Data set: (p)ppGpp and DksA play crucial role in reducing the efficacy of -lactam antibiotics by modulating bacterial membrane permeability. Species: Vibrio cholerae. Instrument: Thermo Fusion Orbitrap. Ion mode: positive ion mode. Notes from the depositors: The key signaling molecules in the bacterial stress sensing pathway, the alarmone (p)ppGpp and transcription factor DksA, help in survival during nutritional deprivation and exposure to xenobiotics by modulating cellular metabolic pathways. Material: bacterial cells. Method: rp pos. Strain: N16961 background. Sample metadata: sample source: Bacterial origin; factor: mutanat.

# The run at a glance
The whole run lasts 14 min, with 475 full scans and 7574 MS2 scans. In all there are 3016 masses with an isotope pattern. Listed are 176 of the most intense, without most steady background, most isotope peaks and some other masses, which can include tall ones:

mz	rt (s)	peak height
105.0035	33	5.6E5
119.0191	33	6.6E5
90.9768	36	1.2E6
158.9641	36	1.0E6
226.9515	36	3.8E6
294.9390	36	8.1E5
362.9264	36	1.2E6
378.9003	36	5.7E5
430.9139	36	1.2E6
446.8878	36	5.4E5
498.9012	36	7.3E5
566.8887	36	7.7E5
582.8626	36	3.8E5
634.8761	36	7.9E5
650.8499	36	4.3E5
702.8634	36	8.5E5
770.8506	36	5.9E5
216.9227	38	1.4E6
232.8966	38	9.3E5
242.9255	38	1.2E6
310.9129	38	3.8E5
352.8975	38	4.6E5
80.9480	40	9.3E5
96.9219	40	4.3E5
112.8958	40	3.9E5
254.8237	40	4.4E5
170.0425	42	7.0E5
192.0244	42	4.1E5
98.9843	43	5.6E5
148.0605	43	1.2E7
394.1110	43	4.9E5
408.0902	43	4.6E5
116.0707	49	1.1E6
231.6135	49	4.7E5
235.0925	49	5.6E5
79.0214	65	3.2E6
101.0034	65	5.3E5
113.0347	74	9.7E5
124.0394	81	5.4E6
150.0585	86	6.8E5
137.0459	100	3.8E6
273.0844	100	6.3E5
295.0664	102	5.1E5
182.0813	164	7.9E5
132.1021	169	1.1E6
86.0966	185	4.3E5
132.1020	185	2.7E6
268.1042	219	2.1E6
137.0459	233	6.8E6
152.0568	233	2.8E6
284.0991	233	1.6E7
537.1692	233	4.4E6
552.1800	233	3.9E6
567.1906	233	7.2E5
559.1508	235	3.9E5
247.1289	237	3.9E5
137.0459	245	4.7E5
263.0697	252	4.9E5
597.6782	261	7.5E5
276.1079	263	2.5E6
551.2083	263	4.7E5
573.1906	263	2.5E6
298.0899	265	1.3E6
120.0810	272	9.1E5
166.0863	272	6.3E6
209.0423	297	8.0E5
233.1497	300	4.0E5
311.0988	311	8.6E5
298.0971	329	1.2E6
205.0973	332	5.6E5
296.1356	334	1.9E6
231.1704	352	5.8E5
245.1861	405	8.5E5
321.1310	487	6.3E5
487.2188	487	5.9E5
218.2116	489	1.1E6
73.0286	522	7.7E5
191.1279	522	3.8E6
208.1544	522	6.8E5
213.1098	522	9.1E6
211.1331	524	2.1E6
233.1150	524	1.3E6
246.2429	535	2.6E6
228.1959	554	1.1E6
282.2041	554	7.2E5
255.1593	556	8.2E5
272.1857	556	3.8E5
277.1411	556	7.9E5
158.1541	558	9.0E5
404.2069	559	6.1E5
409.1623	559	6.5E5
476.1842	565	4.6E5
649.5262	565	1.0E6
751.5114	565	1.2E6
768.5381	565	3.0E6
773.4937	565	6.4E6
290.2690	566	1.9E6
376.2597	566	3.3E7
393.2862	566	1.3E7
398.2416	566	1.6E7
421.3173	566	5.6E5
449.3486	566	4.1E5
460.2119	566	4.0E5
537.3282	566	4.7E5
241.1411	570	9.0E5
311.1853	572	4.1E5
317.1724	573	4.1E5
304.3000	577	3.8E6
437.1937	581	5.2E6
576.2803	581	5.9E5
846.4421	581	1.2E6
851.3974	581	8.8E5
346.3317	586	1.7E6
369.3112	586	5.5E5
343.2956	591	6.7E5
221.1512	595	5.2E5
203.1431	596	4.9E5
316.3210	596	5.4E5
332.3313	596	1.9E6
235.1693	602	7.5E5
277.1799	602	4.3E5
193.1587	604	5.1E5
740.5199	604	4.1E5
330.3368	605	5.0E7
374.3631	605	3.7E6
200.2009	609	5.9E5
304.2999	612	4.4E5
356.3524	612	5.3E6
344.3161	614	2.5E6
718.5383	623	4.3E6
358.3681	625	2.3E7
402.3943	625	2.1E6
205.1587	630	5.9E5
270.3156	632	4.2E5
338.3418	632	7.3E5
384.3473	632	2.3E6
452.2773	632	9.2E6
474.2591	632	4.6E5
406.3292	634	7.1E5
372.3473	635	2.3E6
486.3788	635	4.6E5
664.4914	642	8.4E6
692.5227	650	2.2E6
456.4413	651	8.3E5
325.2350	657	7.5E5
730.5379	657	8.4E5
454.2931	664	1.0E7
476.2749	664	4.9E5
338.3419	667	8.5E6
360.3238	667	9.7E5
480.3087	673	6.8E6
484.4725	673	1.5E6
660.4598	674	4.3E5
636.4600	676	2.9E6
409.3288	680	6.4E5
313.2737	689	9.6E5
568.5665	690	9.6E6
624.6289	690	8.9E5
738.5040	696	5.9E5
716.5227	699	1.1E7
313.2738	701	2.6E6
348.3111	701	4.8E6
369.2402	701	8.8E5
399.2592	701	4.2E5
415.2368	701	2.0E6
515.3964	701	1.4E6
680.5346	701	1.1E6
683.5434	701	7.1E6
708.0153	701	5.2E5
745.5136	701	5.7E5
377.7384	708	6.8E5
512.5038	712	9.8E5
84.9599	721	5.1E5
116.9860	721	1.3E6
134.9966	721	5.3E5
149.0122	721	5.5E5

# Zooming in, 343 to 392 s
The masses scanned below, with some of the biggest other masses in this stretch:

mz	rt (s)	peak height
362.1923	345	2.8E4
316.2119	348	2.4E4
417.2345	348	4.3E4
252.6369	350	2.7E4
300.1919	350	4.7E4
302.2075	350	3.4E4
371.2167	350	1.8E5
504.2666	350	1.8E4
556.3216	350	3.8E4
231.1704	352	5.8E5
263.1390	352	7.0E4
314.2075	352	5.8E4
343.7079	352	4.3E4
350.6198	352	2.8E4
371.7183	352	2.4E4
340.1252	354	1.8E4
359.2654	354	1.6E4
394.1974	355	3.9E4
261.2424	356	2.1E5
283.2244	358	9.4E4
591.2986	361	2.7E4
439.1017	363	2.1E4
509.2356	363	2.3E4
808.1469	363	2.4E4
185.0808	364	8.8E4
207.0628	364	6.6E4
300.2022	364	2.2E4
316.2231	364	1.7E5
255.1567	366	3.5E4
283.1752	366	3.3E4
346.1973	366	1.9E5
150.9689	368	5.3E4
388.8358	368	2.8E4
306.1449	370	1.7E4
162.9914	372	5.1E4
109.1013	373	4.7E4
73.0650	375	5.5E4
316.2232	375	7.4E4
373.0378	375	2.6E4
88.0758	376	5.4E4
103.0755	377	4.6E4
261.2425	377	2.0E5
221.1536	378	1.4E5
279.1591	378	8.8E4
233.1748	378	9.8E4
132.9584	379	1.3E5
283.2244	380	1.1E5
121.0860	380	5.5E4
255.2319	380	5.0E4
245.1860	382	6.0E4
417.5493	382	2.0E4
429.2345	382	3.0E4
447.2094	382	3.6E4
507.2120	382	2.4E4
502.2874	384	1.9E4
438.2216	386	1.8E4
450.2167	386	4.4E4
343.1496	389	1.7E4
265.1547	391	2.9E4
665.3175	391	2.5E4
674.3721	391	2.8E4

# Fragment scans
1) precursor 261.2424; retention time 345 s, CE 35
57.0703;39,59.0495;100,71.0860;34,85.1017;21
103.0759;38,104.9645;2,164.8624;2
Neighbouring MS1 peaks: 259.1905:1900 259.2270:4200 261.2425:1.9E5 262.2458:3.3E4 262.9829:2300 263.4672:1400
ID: Likely formula C15H32O3 ([M+H]+, ion C15H33O3+). Class: Organooxygen compounds.
Annotated peaks:
  57.0703 C4H9+
  59.0495 C3H7O+
  71.0860 C5H11+
  85.1017 C6H13+
  103.0759 C5H11O2+
Structure candidates for C15H32O3 [M+H]+, most likely first:
  1-[2-(2-methoxyethoxy)ethoxy]decane, CCCCCCCCCCOCCOCCOC, p=0.45
  something else, p=0.55

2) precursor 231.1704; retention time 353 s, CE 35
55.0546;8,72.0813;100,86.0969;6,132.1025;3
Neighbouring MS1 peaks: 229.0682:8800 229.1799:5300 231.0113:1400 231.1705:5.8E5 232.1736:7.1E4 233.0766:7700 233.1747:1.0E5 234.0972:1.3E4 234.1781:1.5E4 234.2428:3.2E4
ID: Likely formula C11H22N2O3 ([M+H]+, ion C11H23N2O3+). Class: Carboxylic acids and derivatives.
Annotated peaks:
  55.0546 C4H7+
  72.0813 C4H10N+
  86.0969 C5H12N+
Structure candidates for C11H22N2O3 [M+H]+, most likely first:
  Valylleucine, CC(C)CC(NC(=O)C(N)C(C)C)C(=O)O, p=0.08
  ValylIsoleucine, CCC(C)C(NC(=O)C(N)C(C)C)C(=O)O, p=0.05
  something else, p=0.87

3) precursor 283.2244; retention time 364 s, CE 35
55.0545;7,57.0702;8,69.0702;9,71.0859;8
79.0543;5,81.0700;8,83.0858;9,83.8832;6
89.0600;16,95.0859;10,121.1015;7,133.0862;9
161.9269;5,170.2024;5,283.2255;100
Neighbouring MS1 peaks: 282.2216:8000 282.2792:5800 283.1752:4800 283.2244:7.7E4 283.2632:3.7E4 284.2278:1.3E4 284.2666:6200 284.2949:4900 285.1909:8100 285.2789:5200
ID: Likely formula C15H32O3 ([M+Na]+, ion C15H32NaO3+). Class: Organooxygen compounds. Another ion of the same compound would help confirm this.
Annotated peaks:
  55.0545 C4H7+
  57.0702 C4H9+
  69.0702 C5H9+
  71.0859 C5H11+
  79.0543 C6H7+
  81.0700 C6H9+
  83.0858 C6H11+
  95.0859 C7H11+
  121.1015 C9H13+
  283.2255 precursor

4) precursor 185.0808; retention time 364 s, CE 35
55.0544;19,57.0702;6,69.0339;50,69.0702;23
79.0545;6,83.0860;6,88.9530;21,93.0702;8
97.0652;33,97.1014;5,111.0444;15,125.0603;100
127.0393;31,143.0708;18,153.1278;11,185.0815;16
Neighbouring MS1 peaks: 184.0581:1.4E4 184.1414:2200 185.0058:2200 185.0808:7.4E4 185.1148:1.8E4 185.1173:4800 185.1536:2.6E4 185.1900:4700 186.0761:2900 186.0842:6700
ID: The ion is C9H13O4+.
Annotated peaks:
  55.0544 C4H7+
  57.0702 C4H9+
  69.0339 C4H5O+
  69.0702 C5H9+
  79.0545 C6H7+
  83.0860 C6H11+
  93.0702 C7H9+
  97.0652 C6H9O+
  97.1014 C7H13+
  111.0444 C6H7O2+
  125.0603 C7H9O2+
  127.0393 C6H7O3+
  143.0708 C7H11O3+
  185.0815 precursor

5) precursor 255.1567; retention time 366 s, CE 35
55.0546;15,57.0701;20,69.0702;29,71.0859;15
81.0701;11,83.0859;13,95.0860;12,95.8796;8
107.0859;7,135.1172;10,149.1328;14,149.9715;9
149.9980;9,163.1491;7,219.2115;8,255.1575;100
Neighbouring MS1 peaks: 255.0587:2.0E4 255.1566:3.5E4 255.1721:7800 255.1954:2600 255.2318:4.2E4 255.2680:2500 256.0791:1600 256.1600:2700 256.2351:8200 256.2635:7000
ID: The ion is C12H24NaO4+. Another ion of the same compound would help confirm this.
Annotated peaks:
  55.0546 C4H7+
  57.0701 C4H9+
  69.0702 C5H9+
  71.0859 C5H11+
  81.0701 C6H9+
  83.0859 C6H11+
  95.0860 C7H11+
  107.0859 C8H11+
  135.1172 C10H15+
  149.1328 C11H17+
  163.1491 C12H19+
  255.1575 precursor

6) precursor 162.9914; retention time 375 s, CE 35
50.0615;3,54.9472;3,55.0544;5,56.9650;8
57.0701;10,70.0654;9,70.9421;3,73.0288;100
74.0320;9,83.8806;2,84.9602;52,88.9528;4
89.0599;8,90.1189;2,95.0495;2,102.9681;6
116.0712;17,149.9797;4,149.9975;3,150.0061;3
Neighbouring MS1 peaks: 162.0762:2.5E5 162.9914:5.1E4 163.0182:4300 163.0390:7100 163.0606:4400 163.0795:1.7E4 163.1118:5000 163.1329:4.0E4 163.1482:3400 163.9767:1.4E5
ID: Unknown. The spectrum may be mixed.

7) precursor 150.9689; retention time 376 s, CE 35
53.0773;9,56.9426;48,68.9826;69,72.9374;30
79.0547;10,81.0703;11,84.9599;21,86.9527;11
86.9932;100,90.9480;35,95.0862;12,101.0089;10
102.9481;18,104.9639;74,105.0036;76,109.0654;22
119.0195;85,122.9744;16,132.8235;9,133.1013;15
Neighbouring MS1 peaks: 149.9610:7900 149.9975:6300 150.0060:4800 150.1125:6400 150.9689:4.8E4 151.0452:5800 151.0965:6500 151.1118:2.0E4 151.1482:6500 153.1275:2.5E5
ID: Likely iron adduct ion: FeC2H7O4+.

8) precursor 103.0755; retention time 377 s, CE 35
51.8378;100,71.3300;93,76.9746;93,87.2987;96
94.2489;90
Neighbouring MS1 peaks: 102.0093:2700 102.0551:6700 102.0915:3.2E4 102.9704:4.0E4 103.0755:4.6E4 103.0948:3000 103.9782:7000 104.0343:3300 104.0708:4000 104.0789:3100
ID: Tentative composition C5H11O2+. A better scan would help confirm this. Much of the strong signal is not assigned to this ion. The spectrum may be mixed.

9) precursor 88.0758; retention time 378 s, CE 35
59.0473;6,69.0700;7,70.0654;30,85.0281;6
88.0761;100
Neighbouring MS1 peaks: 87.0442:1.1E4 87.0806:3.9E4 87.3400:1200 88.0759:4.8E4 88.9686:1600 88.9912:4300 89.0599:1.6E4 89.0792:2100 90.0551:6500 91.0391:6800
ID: Likely formula C4H9NO ([M+H]+, ion C4H10NO+).
Annotated peaks:
  70.0654 C4H8N+
  88.0761 precursor
Structure candidates for C4H9NO [M+H]+, most likely first:
  2-(1-Aziridinyl)ethanol, OCCN1CC1, p=0.26
  2-(methylamino)prop-2-en-1-ol, C=C(CO)NC, p=0.08
  3-aminobut-3-en-2-ol, C=C(N)C(C)O, p=0.06
  something else, p=0.60

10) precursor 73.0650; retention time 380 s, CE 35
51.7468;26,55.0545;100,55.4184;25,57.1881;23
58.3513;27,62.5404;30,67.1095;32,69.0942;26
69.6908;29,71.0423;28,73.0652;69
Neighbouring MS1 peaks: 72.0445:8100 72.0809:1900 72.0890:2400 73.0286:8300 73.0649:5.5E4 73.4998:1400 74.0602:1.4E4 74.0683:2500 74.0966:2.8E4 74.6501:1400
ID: The ion is C4H9O+. Much of the strong signal is not assigned to this ion.

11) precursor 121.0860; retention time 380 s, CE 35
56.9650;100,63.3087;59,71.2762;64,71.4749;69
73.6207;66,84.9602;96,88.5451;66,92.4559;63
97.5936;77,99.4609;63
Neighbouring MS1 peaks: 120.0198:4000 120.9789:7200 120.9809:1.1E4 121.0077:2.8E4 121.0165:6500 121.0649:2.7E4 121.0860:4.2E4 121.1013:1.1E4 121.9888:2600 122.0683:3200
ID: Tentative composition C5H13O3+. Much of the strong signal is not assigned to this ion. The spectrum may be mixed.

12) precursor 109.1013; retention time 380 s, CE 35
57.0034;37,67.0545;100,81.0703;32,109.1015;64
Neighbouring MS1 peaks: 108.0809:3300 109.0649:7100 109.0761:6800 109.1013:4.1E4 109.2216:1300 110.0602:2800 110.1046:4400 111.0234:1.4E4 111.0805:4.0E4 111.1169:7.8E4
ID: The ion is C8H13+. Possibly formed in the source.
Annotated peaks:
  67.0545 C5H7+
  81.0703 C6H9+
  109.1015 precursor

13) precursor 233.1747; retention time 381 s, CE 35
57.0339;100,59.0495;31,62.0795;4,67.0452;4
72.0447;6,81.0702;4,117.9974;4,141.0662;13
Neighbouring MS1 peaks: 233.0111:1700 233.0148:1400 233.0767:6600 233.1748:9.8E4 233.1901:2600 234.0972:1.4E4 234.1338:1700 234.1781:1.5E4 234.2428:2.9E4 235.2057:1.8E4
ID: The ion is C12H25O4+.
Annotated peaks:
  57.0339 C3H5O+
  59.0495 C3H7O+
Structure candidates, most likely first:
  C=CCOCC(C)OCC(C)OCC(C)O as [M+H]+, p=0.05
  Tetrapropylene glycol, CC(O)COC(C)COC(C)COC(C)CO as [M+H-H2O]+, p=0.05
  something else, p=0.90

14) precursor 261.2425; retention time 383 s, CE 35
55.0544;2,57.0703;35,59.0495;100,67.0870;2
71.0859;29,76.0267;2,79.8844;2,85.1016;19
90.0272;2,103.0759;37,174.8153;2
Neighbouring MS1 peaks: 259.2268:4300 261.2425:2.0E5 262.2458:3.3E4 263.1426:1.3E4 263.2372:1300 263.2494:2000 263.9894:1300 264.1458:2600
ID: Likely formula C15H32O3 ([M+H]+, ion C15H33O3+). Class: Organooxygen compounds.
Annotated peaks:
  57.0703 C4H9+
  59.0495 C3H7O+
  71.0859 C5H11+
  85.1016 C6H13+
  103.0759 C5H11O2+
Structure candidates for C15H32O3 [M+H]+, most likely first:
  1-[2-(2-methoxyethoxy)ethoxy]decane, CCCCCCCCCCOCCOCCOC, p=0.45
  something else, p=0.55

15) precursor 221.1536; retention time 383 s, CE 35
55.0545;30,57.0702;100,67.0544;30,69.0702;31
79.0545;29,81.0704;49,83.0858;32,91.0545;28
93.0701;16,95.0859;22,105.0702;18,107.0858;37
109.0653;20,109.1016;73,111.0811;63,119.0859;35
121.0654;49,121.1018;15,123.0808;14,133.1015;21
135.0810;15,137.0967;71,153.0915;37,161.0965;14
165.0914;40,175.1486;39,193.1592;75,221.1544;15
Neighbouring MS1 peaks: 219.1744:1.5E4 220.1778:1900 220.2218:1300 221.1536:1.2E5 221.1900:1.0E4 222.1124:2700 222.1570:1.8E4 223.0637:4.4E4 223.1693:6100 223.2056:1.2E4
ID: The ion is C14H21O2+.
Annotated peaks:
  55.0545 C4H7+
  57.0702 C4H9+
  67.0544 C5H7+
  69.0702 C5H9+
  79.0545 C6H7+
  81.0704 C6H9+
  83.0858 C6H11+
  91.0545 C7H7+
  93.0701 C7H9+
  95.0859 C7H11+
  105.0702 C8H9+
  107.0858 C8H11+
  109.0653 C7H9O+
  109.1016 C8H13+
  111.0811 C7H11O+
  119.0859 C9H11+
  121.0654 C8H9O+
  121.1018 C9H13+
  123.0808 C8H11O+
  133.1015 C10H13+
  135.0810 C9H11O+
  137.0967 C9H13O+
  153.0915 C9H13O2+
  161.0965 C11H13O+
  165.0914 C10H13O2+
  175.1486 C13H19+
  193.1592 C13H21O+
  221.1544 precursor

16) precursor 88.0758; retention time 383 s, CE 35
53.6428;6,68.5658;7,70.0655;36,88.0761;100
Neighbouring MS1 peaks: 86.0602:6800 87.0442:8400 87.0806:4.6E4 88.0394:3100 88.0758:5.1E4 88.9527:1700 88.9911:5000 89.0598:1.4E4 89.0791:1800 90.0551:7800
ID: Likely formula C4H9NO ([M+H]+, ion C4H10NO+). A better scan would help confirm this.
Annotated peaks:
  70.0655 C4H8N+
  88.0761 precursor
Structure candidates for C4H9NO [M+H]+, most likely first:
  2-(1-Aziridinyl)ethanol, OCCN1CC1, p=0.24
  (1-methylaziridin-2-yl)methanol, CN1CC1CO, p=0.06
  1,2-dimethylaziridin-2-ol, CN1CC1(C)O, p=0.05
  something else, p=0.65

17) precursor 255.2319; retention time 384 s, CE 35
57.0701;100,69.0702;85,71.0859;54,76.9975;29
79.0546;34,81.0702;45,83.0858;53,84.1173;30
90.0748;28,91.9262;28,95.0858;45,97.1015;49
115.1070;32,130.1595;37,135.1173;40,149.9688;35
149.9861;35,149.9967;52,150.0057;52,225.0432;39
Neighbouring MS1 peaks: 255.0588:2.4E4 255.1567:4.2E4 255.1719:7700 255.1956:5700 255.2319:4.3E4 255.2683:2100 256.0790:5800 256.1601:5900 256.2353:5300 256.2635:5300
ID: The ion is C16H31O2+.
Annotated peaks:
  57.0701 C4H9+
  69.0702 C5H9+
  71.0859 C5H11+
  79.0546 C6H7+
  81.0702 C6H9+
  83.0858 C6H11+
  95.0858 C7H11+
  97.1015 C7H13+
  135.1173 C10H15+

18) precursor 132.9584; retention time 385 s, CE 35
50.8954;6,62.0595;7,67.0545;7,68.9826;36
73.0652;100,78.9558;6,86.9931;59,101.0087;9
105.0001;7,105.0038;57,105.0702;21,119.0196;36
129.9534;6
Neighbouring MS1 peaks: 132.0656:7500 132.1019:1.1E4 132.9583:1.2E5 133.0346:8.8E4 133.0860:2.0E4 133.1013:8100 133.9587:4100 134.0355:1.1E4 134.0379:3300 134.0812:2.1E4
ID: Unknown.

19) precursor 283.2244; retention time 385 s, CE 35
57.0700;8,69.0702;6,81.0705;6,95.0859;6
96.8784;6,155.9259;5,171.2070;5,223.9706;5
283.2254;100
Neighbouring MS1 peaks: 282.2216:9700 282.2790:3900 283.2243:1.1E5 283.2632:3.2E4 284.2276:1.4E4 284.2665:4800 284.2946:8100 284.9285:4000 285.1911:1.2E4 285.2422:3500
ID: Likely formula C15H32O3 ([M+Na]+, ion C15H32NaO3+). Class: Organooxygen compounds. Another ion of the same compound would help confirm this.
Annotated peaks:
  57.0700 C4H9+
  69.0702 C5H9+
  81.0705 C6H9+
  95.0859 C7H11+
  283.2254 precursor

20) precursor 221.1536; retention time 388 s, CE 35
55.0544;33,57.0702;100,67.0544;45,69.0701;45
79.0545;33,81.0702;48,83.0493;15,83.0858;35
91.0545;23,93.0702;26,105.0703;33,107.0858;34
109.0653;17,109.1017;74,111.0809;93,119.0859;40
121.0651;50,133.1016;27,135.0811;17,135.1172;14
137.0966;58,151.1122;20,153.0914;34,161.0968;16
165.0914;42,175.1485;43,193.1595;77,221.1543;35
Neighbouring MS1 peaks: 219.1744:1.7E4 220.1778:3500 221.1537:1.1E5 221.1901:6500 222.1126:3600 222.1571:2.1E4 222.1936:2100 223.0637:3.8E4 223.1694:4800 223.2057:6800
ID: The ion is C14H21O2+.
Annotated peaks:
  55.0544 C4H7+
  57.0702 C4H9+
  67.0544 C5H7+
  69.0701 C5H9+
  79.0545 C6H7+
  81.0702 C6H9+
  83.0493 C5H7O+
  83.0858 C6H11+
  91.0545 C7H7+
  93.0702 C7H9+
  105.0703 C8H9+
  107.0858 C8H11+
  109.0653 C7H9O+
  109.1017 C8H13+
  111.0809 C7H11O+
  119.0859 C9H11+
  121.0651 C8H9O+
  133.1016 C10H13+
  135.0811 C9H11O+
  135.1172 C10H15+
  137.0966 C9H13O+
  151.1122 C10H15O+
  153.0914 C9H13O2+
  161.0968 C11H13O+
  165.0914 C10H13O2+
  175.1485 C13H19+
  193.1595 C13H21O+
  221.1543 precursor

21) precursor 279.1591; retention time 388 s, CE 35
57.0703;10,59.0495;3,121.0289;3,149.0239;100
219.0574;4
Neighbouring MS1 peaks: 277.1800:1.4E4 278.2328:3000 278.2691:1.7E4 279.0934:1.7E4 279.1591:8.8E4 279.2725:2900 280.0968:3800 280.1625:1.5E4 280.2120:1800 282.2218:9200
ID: Likely Dibutyl phthalate, CCCCOC(=O)c1ccccc1C(=O)OCCCC or a close isomer (C16H22O4, [M+H]+). Class: Benzene and substituted derivatives.
Annotated peaks:
  57.0703 C4H9+
  149.0239 C8H5O3+

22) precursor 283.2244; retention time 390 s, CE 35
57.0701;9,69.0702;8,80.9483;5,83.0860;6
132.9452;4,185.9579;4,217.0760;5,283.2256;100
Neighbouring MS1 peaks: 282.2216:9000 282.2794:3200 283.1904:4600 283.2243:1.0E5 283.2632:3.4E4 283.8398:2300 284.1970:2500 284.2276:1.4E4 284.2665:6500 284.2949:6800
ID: Likely formula C15H32O3 ([M+Na]+, ion C15H32NaO3+). Class: Organooxygen compounds. Another ion of the same compound would help confirm this.
Annotated peaks:
  57.0701 C4H9+
  69.0702 C5H9+
  83.0860 C6H11+
  283.2256 precursor

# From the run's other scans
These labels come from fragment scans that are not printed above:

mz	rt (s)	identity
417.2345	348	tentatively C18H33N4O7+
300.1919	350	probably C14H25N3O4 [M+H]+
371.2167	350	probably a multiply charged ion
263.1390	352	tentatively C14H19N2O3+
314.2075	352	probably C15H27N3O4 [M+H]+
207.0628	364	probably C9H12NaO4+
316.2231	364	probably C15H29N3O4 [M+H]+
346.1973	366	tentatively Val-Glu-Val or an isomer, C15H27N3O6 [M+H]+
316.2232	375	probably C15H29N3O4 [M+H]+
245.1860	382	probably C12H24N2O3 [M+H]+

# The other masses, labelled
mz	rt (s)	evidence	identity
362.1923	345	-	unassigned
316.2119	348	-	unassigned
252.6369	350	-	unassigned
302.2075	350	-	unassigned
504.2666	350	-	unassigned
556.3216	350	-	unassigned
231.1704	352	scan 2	probably C11H22N2O3 [M+H]+
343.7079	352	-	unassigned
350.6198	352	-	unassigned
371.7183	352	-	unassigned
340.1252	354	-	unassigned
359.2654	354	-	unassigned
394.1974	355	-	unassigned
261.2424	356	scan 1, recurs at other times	probably C15H32O3 [M+H]+ (perhaps background, or a peak's tail)
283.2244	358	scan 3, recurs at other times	probably C15H32O3 [M+Na]+ (perhaps background, or a peak's tail)
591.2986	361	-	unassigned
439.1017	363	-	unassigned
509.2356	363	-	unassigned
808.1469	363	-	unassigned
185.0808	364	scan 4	C9H13O4+
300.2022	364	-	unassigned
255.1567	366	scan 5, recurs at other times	probably C12H24NaO4+ (perhaps background, or a peak's tail)
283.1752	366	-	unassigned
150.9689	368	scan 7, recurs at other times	probably an iron adduct ion (perhaps background, or a peak's tail)
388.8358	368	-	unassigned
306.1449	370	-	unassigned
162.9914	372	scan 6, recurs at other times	unassigned (perhaps background, or a peak's tail)
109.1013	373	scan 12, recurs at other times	C8H13+ (perhaps background, or a peak's tail)
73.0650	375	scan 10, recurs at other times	probably C4H9O+ (the spectrum may be mixed) (perhaps background, or a peak's tail)
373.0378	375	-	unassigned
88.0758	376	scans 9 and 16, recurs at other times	probably C4H9NO [M+H]+ (perhaps background, or a peak's tail)
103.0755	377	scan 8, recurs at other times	tentatively C5H11O2+ (the spectrum may be mixed) (perhaps background, or a peak's tail)
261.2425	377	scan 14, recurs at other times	probably C15H32O3 [M+H]+ (perhaps background, or a peak's tail)
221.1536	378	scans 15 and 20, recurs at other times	C14H21O2+ (perhaps background, or a peak's tail)
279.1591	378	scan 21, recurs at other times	likely Dibutyl phthalate or an isomer, C16H22O4 [M+H]+, usually a lab contaminant (perhaps background, or a peak's tail)
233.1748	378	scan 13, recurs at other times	C12H25O4+ (perhaps background, or a peak's tail)
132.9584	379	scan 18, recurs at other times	unassigned (perhaps background, or a peak's tail)
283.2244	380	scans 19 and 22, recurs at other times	probably C15H32O3 [M+Na]+ (perhaps background, or a peak's tail)
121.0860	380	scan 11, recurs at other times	tentatively C5H13O3+ (the spectrum may be mixed) (perhaps background, or a peak's tail)
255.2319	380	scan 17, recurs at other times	C16H31O2+ (perhaps background, or a peak's tail)
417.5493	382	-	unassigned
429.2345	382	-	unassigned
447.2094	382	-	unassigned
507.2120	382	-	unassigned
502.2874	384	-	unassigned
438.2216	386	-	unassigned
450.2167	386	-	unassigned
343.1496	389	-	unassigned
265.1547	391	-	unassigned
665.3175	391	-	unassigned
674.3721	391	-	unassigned